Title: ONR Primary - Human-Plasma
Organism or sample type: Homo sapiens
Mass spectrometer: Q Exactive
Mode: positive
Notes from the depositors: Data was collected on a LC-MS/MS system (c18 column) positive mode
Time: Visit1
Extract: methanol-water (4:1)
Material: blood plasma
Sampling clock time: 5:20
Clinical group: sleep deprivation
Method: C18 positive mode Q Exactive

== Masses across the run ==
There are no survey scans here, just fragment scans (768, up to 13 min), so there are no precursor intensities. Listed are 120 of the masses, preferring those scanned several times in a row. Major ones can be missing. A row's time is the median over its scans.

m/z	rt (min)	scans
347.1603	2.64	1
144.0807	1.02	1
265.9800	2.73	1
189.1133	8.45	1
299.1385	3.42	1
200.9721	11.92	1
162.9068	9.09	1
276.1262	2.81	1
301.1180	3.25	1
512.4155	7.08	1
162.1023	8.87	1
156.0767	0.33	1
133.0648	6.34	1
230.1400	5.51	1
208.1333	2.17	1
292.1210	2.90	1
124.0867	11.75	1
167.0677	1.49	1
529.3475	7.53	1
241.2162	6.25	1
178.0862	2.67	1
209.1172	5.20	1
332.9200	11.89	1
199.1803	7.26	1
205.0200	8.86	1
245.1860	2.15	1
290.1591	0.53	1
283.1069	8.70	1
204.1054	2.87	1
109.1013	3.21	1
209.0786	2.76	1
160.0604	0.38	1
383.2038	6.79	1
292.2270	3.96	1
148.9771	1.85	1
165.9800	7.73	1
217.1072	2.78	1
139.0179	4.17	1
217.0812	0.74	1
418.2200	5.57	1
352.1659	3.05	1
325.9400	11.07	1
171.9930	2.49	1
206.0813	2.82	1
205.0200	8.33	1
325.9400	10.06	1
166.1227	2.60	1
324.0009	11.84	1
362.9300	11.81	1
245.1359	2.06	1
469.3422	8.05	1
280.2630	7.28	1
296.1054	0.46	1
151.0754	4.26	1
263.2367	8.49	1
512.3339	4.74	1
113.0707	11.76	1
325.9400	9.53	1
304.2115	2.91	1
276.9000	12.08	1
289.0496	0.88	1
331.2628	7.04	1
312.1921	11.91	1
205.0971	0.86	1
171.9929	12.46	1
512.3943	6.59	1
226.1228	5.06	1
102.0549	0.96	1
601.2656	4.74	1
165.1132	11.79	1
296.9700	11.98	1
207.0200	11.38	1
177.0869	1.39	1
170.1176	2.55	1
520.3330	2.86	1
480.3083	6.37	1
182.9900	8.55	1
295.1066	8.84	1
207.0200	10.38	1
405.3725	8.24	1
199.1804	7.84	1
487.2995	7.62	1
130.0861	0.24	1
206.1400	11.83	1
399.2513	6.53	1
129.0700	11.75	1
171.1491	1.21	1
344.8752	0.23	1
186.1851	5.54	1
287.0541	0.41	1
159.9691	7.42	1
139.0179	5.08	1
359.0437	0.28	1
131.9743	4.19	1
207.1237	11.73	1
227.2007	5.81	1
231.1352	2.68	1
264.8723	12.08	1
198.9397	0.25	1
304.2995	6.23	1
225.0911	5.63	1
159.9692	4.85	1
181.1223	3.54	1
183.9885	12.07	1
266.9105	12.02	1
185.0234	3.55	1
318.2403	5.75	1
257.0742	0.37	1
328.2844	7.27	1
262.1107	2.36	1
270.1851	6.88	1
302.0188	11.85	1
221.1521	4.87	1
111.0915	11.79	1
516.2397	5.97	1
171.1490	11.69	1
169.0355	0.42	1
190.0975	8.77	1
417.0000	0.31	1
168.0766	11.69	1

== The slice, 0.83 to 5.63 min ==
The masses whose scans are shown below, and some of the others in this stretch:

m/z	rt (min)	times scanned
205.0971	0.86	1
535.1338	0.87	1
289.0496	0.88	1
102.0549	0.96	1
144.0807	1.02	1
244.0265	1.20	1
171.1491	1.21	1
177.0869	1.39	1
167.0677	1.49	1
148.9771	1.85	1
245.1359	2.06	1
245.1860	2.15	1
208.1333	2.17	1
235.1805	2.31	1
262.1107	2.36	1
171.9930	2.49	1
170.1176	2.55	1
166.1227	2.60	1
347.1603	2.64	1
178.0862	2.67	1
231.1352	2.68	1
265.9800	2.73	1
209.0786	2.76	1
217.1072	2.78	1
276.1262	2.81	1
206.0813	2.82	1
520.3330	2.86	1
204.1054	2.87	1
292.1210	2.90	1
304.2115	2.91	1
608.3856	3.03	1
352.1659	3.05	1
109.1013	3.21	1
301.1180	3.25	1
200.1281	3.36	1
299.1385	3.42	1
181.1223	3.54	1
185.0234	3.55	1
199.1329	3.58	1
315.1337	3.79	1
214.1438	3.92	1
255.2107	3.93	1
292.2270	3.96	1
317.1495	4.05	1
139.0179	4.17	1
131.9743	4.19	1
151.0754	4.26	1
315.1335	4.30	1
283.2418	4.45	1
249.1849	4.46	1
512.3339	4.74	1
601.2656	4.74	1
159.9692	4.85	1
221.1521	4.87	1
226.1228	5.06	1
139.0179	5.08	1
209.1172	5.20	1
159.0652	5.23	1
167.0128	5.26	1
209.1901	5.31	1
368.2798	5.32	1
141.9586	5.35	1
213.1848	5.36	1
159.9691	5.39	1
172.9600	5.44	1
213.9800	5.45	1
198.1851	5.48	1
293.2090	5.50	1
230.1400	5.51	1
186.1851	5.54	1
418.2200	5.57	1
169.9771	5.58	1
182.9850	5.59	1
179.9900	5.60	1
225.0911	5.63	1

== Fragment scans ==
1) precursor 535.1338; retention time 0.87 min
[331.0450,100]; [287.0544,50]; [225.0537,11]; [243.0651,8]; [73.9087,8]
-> Tentative formulas, best first: C23H29NaO11P+ 0.34. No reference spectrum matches.

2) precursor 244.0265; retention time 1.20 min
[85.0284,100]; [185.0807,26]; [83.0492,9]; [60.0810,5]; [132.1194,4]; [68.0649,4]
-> Fragments with one fitting formula: 85.0284 C4H5O2+, 83.0492 C5H7O+. Often a marker: 85.0284 (the acylcarnitine marker); isomers are possible. Tentative formulas, best first: C9H10NO5S+ 0.23. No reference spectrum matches.

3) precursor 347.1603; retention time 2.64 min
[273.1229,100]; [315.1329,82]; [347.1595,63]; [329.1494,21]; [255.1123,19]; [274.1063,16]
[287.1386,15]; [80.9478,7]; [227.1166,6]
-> Ion formula C18H23N2O5+; adduct and structure open.
Peak assignments: m/z 255.1123 C15H15N2O2+; m/z 273.1229 C15H17N2O3+; m/z 274.1063 C15H16NO4+; m/z 287.1386 C16H19N2O3+; m/z 315.1329 C17H19N2O4+; m/z 329.1494 C18H21N2O4+; m/z 347.1595 precursor

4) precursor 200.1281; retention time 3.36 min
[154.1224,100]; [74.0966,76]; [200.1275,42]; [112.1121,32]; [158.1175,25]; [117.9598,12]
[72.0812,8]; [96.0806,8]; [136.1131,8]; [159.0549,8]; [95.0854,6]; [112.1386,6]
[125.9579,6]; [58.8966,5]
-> Likely formula C10H17NO3 ([M+H]+, ion C10H18NO3+). Class: Carboxylic acids and derivatives.
Peak assignments: m/z 72.0812 C4H10N+; m/z 74.0966 C4H12N+; m/z 95.0854 C7H11+; m/z 96.0806 C6H10N+; m/z 112.1121 C7H14N+; m/z 154.1224 C9H16NO+; m/z 158.1175 C8H16NO2+; m/z 200.1275 precursor
Structure candidates for C10H17NO3 [M+H]+, most likely first: CC(=O)CC(C)=NC(C(=O)O)C(C)C (in silico) 15%; not listed 85%

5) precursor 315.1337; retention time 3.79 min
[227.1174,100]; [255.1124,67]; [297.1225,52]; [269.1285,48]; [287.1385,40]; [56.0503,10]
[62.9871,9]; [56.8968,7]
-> Likely formula C17H18N2O4 ([M+H]+, ion C17H19N2O4+).
Peak assignments: m/z 56.0503 C3H6N+; m/z 227.1174 C14H15N2O+; m/z 255.1124 C15H15N2O2+; m/z 269.1285 C16H17N2O2+; m/z 287.1385 C16H19N2O3+; m/z 297.1225 C17H17N2O3+

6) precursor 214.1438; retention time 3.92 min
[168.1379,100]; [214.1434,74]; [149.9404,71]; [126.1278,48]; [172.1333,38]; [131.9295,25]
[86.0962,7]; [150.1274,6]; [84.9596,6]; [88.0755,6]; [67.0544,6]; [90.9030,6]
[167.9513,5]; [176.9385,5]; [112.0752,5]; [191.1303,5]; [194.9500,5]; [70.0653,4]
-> Likely formula C11H19NO3 ([M+H]+, ion C11H20NO3+). Class: Carboxylic acids and derivatives.
Peak assignments: m/z 67.0544 C5H7+; m/z 86.0962 C5H12N+; m/z 88.0755 C4H10NO+; m/z 112.0752 C6H10NO+; m/z 126.1278 C8H16N+; m/z 150.1274 C10H16N+; m/z 168.1379 C10H18NO+; m/z 172.1333 C9H18NO2+; m/z 214.1434 precursor
Structure candidates for C11H19NO3 [M+H]+, most likely first: 4-methyl-2-[[(Z)-4-oxopent-2-en-2-yl]amino]pentanoic acid, CC(=O)C=C(C)NC(CC(C)C)C(=O)O 30%; not listed 70%

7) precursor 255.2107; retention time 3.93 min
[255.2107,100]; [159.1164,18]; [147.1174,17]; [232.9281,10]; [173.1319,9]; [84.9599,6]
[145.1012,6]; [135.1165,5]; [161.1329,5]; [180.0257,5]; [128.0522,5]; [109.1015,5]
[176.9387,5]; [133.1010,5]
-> Ion formula C19H27+; adduct and structure open.
Peak assignments: m/z 109.1015 C8H13+; m/z 133.1010 C10H13+; m/z 135.1165 C10H15+; m/z 145.1012 C11H13+; m/z 147.1174 C11H15+; m/z 159.1164 C12H15+; m/z 161.1329 C12H17+; m/z 173.1319 C13H17+; m/z 255.2107 precursor
Structure candidates for C19H30O2 [M+H-2H2O]+, most likely first: CC12C=CCC1C1C(O)CC3CC(O)CCC3(C)C1CC2 4%; CC12C=CC3C(CCC4CC(O)CCC43C)C1CCC2O 4%; Cetadiol, CC12CCC3C(CC=C4CC(O)CCC43C)C1CC(O)C2 3%; not listed 89%

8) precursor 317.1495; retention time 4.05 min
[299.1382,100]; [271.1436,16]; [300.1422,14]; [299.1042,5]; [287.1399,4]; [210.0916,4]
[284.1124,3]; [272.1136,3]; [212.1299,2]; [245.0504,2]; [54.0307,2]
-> Ion formula probably C17H21N2O4+.
Peak assignments: m/z 210.0916 C14H12NO+; m/z 271.1436 C16H19N2O2+; m/z 299.1382 C17H19N2O3+

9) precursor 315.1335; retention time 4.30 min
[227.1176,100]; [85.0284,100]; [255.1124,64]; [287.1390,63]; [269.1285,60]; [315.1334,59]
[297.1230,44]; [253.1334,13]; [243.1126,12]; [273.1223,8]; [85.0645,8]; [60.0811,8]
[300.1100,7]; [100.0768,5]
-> Ion formula C17H19N2O4+; adduct and structure open.
Peak assignments: m/z 60.0811 C3H10N+; m/z 85.0284 C4H5O2+; m/z 85.0645 C5H9O+; m/z 227.1176 C14H15N2O+; m/z 243.1126 C14H15N2O2+; m/z 253.1334 C16H17N2O+; m/z 255.1124 C15H15N2O2+; m/z 269.1285 C16H17N2O2+; m/z 273.1223 C15H17N2O3+; m/z 287.1390 C16H19N2O3+; m/z 297.1230 C17H17N2O3+; m/z 315.1334 precursor
Structure candidates for C17H18N2O4 [M+H]+, most likely first: C=CC1=C(C)C(=O)NC1=Cc1[nH]c(C=O)c(CCC(=O)O)c1C 12%; C=CC1=C(C)C(=Cc2[nH]c(C=O)c(CCC(=O)O)c2C)NC1=O 11%; not listed 77%

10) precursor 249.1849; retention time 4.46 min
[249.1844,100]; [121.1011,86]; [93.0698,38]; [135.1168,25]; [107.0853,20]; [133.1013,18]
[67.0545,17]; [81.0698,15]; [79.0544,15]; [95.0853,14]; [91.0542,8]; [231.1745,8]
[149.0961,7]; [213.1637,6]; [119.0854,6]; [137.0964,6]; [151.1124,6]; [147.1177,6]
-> Ion formula C16H25O2+; adduct and structure open.
Peak assignments: m/z 67.0545 C5H7+; m/z 79.0544 C6H7+; m/z 81.0698 C6H9+; m/z 91.0542 C7H7+; m/z 93.0698 C7H9+; m/z 95.0853 C7H11+; m/z 107.0853 C8H11+; m/z 119.0854 C9H11+; m/z 121.1011 C9H13+; m/z 133.1013 C10H13+; m/z 135.1168 C10H15+; m/z 137.0964 C9H13O+; m/z 149.0961 C10H13O+; m/z 151.1124 C10H15O+; m/z 213.1637 C16H21+; m/z 231.1745 C16H23O+; m/z 249.1844 precursor

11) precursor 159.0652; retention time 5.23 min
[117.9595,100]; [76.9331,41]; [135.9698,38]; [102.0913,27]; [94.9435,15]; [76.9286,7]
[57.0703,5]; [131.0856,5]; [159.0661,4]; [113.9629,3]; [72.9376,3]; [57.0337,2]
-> Reads as inorganic or metal-containing ion.

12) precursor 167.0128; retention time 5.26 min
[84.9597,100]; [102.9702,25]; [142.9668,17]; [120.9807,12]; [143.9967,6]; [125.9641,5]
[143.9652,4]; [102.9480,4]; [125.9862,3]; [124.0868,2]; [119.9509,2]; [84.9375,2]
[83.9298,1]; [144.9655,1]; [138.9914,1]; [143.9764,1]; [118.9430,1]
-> Reads as inorganic or metal-containing ion.

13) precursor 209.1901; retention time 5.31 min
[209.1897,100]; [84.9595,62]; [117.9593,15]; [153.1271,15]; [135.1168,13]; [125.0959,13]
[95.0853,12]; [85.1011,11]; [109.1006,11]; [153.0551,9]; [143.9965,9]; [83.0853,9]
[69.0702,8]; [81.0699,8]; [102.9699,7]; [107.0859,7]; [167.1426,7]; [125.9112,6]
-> Ion formula C14H25O+; adduct and structure open.
Peak assignments: m/z 69.0702 C5H9+; m/z 81.0699 C6H9+; m/z 83.0853 C6H11+; m/z 85.1011 C6H13+; m/z 95.0853 C7H11+; m/z 107.0859 C8H11+; m/z 109.1006 C8H13+; m/z 125.0959 C8H13O+; m/z 135.1168 C10H15+; m/z 153.1271 C10H17O+; m/z 167.1426 C11H19O+; m/z 209.1897 precursor

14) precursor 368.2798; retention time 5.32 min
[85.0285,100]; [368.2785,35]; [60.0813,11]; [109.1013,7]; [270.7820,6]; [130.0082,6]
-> Ion formula C21H38NO4+; adduct and structure open. Class: Fatty Acyls.
Peak assignments: m/z 60.0813 C3H10N+; m/z 85.0285 C4H5O2+; m/z 109.1013 C8H13+; m/z 368.2785 precursor

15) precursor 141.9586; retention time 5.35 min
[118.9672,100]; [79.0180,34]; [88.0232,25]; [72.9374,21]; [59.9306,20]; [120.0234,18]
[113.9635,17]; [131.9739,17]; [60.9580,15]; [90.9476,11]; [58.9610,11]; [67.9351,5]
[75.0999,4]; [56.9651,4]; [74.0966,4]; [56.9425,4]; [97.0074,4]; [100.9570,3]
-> Reads as inorganic or metal-containing ion.

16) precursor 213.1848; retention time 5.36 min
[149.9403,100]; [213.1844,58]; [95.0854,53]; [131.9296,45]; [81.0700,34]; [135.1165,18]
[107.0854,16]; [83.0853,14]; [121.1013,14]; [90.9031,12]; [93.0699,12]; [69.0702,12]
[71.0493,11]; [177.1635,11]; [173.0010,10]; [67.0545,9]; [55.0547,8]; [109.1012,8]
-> Likely formula C13H24O2 ([M+H]+, ion C13H25O2+).
Peak assignments: m/z 55.0547 C4H7+; m/z 67.0545 C5H7+; m/z 69.0702 C5H9+; m/z 71.0493 C4H7O+; m/z 81.0700 C6H9+; m/z 83.0853 C6H11+; m/z 93.0699 C7H9+; m/z 95.0854 C7H11+; m/z 107.0854 C8H11+; m/z 109.1012 C8H13+; m/z 135.1165 C10H15+; m/z 177.1635 C13H21+; m/z 213.1844 precursor

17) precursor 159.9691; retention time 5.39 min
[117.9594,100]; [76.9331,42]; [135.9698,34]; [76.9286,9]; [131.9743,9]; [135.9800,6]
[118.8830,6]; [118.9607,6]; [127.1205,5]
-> Reads as inorganic or metal-containing ion.

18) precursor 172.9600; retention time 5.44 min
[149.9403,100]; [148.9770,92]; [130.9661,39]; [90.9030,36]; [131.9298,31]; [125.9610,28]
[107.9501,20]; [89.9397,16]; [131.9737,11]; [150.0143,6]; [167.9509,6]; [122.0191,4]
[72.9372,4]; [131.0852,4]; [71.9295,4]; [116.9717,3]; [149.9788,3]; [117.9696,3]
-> Reads as inorganic or metal-containing ion.

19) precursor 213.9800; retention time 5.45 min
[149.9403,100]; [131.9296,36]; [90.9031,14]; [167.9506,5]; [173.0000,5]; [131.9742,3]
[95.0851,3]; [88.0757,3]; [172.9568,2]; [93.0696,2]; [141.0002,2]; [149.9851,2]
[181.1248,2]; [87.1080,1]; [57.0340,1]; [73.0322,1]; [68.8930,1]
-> Reads as inorganic or metal-containing ion.

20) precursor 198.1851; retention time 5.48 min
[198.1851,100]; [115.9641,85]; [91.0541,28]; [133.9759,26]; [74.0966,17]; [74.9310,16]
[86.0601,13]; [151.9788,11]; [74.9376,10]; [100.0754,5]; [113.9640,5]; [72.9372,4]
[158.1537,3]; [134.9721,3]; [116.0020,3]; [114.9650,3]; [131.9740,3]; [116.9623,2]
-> Ion formula probably C12H24NO+. This scan alone may not settle the call.

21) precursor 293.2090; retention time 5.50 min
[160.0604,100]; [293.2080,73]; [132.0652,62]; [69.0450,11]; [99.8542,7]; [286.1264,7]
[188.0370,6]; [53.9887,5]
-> Ion formula probably C16H30NaO3+. This ion alone may not settle the call. Much of the strong signal is not assigned to this ion.

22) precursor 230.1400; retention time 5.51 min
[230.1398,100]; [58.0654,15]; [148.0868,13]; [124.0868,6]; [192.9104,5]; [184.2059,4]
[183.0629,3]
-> Likely formula C12H15N5 ([M+H]+, ion C12H16N5+). This scan alone may not settle the call.
Peak assignments: m/z 58.0654 C3H8N+; m/z 124.0868 C6H10N3+; m/z 148.0868 C8H10N3+; m/z 230.1398 precursor

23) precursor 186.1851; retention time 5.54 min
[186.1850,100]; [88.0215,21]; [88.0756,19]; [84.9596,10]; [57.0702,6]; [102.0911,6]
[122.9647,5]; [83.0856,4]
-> Ion formula C11H24NO+; adduct and structure open.

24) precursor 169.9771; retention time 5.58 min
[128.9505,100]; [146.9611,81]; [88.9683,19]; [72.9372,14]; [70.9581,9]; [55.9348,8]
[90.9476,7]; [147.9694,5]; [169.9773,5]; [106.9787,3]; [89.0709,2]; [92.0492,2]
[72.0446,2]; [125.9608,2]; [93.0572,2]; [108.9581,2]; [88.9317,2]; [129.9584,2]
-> Reads as inorganic or metal-containing ion.

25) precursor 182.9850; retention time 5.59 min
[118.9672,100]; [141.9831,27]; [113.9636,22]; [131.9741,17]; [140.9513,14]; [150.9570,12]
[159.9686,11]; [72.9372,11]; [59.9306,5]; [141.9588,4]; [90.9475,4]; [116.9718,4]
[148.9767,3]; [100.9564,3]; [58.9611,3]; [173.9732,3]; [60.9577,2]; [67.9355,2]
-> Reads as inorganic or metal-containing ion.

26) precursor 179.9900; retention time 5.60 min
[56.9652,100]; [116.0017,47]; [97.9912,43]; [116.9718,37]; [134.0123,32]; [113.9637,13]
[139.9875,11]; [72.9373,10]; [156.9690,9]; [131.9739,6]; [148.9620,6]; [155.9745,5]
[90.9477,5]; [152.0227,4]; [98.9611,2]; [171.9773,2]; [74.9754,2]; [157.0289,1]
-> Reads as inorganic or metal-containing ion.

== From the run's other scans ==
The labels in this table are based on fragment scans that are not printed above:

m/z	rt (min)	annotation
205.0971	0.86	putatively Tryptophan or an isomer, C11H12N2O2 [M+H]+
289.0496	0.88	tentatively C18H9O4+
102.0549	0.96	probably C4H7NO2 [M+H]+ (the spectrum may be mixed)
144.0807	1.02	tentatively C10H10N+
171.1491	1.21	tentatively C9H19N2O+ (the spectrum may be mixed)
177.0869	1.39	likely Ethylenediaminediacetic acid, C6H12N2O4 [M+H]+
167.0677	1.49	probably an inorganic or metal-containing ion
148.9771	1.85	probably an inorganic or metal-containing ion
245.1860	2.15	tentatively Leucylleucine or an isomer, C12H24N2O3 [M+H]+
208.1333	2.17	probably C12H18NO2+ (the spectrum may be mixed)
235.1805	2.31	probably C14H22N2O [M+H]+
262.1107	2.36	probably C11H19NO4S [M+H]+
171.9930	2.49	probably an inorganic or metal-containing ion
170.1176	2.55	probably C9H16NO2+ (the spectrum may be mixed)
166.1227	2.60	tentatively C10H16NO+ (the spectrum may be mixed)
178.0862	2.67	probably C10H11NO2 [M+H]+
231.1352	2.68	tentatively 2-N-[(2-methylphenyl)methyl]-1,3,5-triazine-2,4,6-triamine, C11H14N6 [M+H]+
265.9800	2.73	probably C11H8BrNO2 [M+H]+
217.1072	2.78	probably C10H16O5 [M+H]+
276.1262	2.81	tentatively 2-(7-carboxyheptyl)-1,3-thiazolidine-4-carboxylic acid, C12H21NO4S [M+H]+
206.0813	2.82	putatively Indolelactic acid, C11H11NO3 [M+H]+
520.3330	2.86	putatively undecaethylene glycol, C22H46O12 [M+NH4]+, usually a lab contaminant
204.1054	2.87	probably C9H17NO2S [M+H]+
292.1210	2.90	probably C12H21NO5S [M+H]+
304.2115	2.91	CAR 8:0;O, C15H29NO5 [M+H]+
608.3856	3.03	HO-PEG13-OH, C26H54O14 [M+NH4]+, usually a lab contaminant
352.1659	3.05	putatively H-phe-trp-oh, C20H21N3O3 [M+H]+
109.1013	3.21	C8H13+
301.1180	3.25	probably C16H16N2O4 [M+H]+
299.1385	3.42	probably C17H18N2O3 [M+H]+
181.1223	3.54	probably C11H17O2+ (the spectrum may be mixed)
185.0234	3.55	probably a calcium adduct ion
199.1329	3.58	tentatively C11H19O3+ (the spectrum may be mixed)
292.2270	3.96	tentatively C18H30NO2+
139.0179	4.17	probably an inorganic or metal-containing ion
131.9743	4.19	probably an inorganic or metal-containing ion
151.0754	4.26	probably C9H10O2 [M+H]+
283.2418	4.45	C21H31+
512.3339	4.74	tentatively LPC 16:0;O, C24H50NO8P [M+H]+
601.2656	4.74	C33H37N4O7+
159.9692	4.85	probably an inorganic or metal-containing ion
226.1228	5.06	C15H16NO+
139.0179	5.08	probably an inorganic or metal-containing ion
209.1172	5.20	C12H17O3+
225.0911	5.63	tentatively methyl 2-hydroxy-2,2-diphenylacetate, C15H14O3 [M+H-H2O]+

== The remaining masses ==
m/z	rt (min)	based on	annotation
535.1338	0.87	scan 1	not assigned
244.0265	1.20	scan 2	not assigned
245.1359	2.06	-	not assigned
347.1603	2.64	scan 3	C18H23N2O5+
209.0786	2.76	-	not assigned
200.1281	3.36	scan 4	probably C10H17NO3 [M+H]+
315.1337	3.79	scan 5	probably C17H18N2O4 [M+H]+
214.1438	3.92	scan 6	probably C11H19NO3 [M+H]+
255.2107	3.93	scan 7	C19H27+
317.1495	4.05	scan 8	tentatively C17H21N2O4+
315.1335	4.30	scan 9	C17H19N2O4+
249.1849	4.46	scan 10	C16H25O2+
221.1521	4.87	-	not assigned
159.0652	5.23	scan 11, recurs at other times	probably an inorganic or metal-containing ion (perhaps background, or a peak's tail)
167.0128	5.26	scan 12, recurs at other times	probably an inorganic or metal-containing ion (perhaps background, or a peak's tail)
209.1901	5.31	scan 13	C14H25O+
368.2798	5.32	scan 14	C21H38NO4+
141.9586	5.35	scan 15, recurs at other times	probably an inorganic or metal-containing ion (perhaps background, or a peak's tail)
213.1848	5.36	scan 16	probably C13H24O2 [M+H]+
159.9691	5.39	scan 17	probably an inorganic or metal-containing ion
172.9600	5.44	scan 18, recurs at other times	probably an inorganic or metal-containing ion (perhaps background, or a peak's tail)
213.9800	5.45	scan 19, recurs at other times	probably an inorganic or metal-containing ion (perhaps background, or a peak's tail)
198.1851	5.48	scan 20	tentatively C12H24NO+
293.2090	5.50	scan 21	tentatively C16H30NaO3+ (the spectrum may be mixed)
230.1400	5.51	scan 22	probably C12H15N5 [M+H]+
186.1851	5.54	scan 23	probably C11H24NO+
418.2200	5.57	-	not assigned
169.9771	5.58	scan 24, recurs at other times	probably an inorganic or metal-containing ion (perhaps background, or a peak's tail)
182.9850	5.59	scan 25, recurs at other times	probably an inorganic or metal-containing ion (perhaps background, or a peak's tail)
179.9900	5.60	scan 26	probably an inorganic or metal-containing ion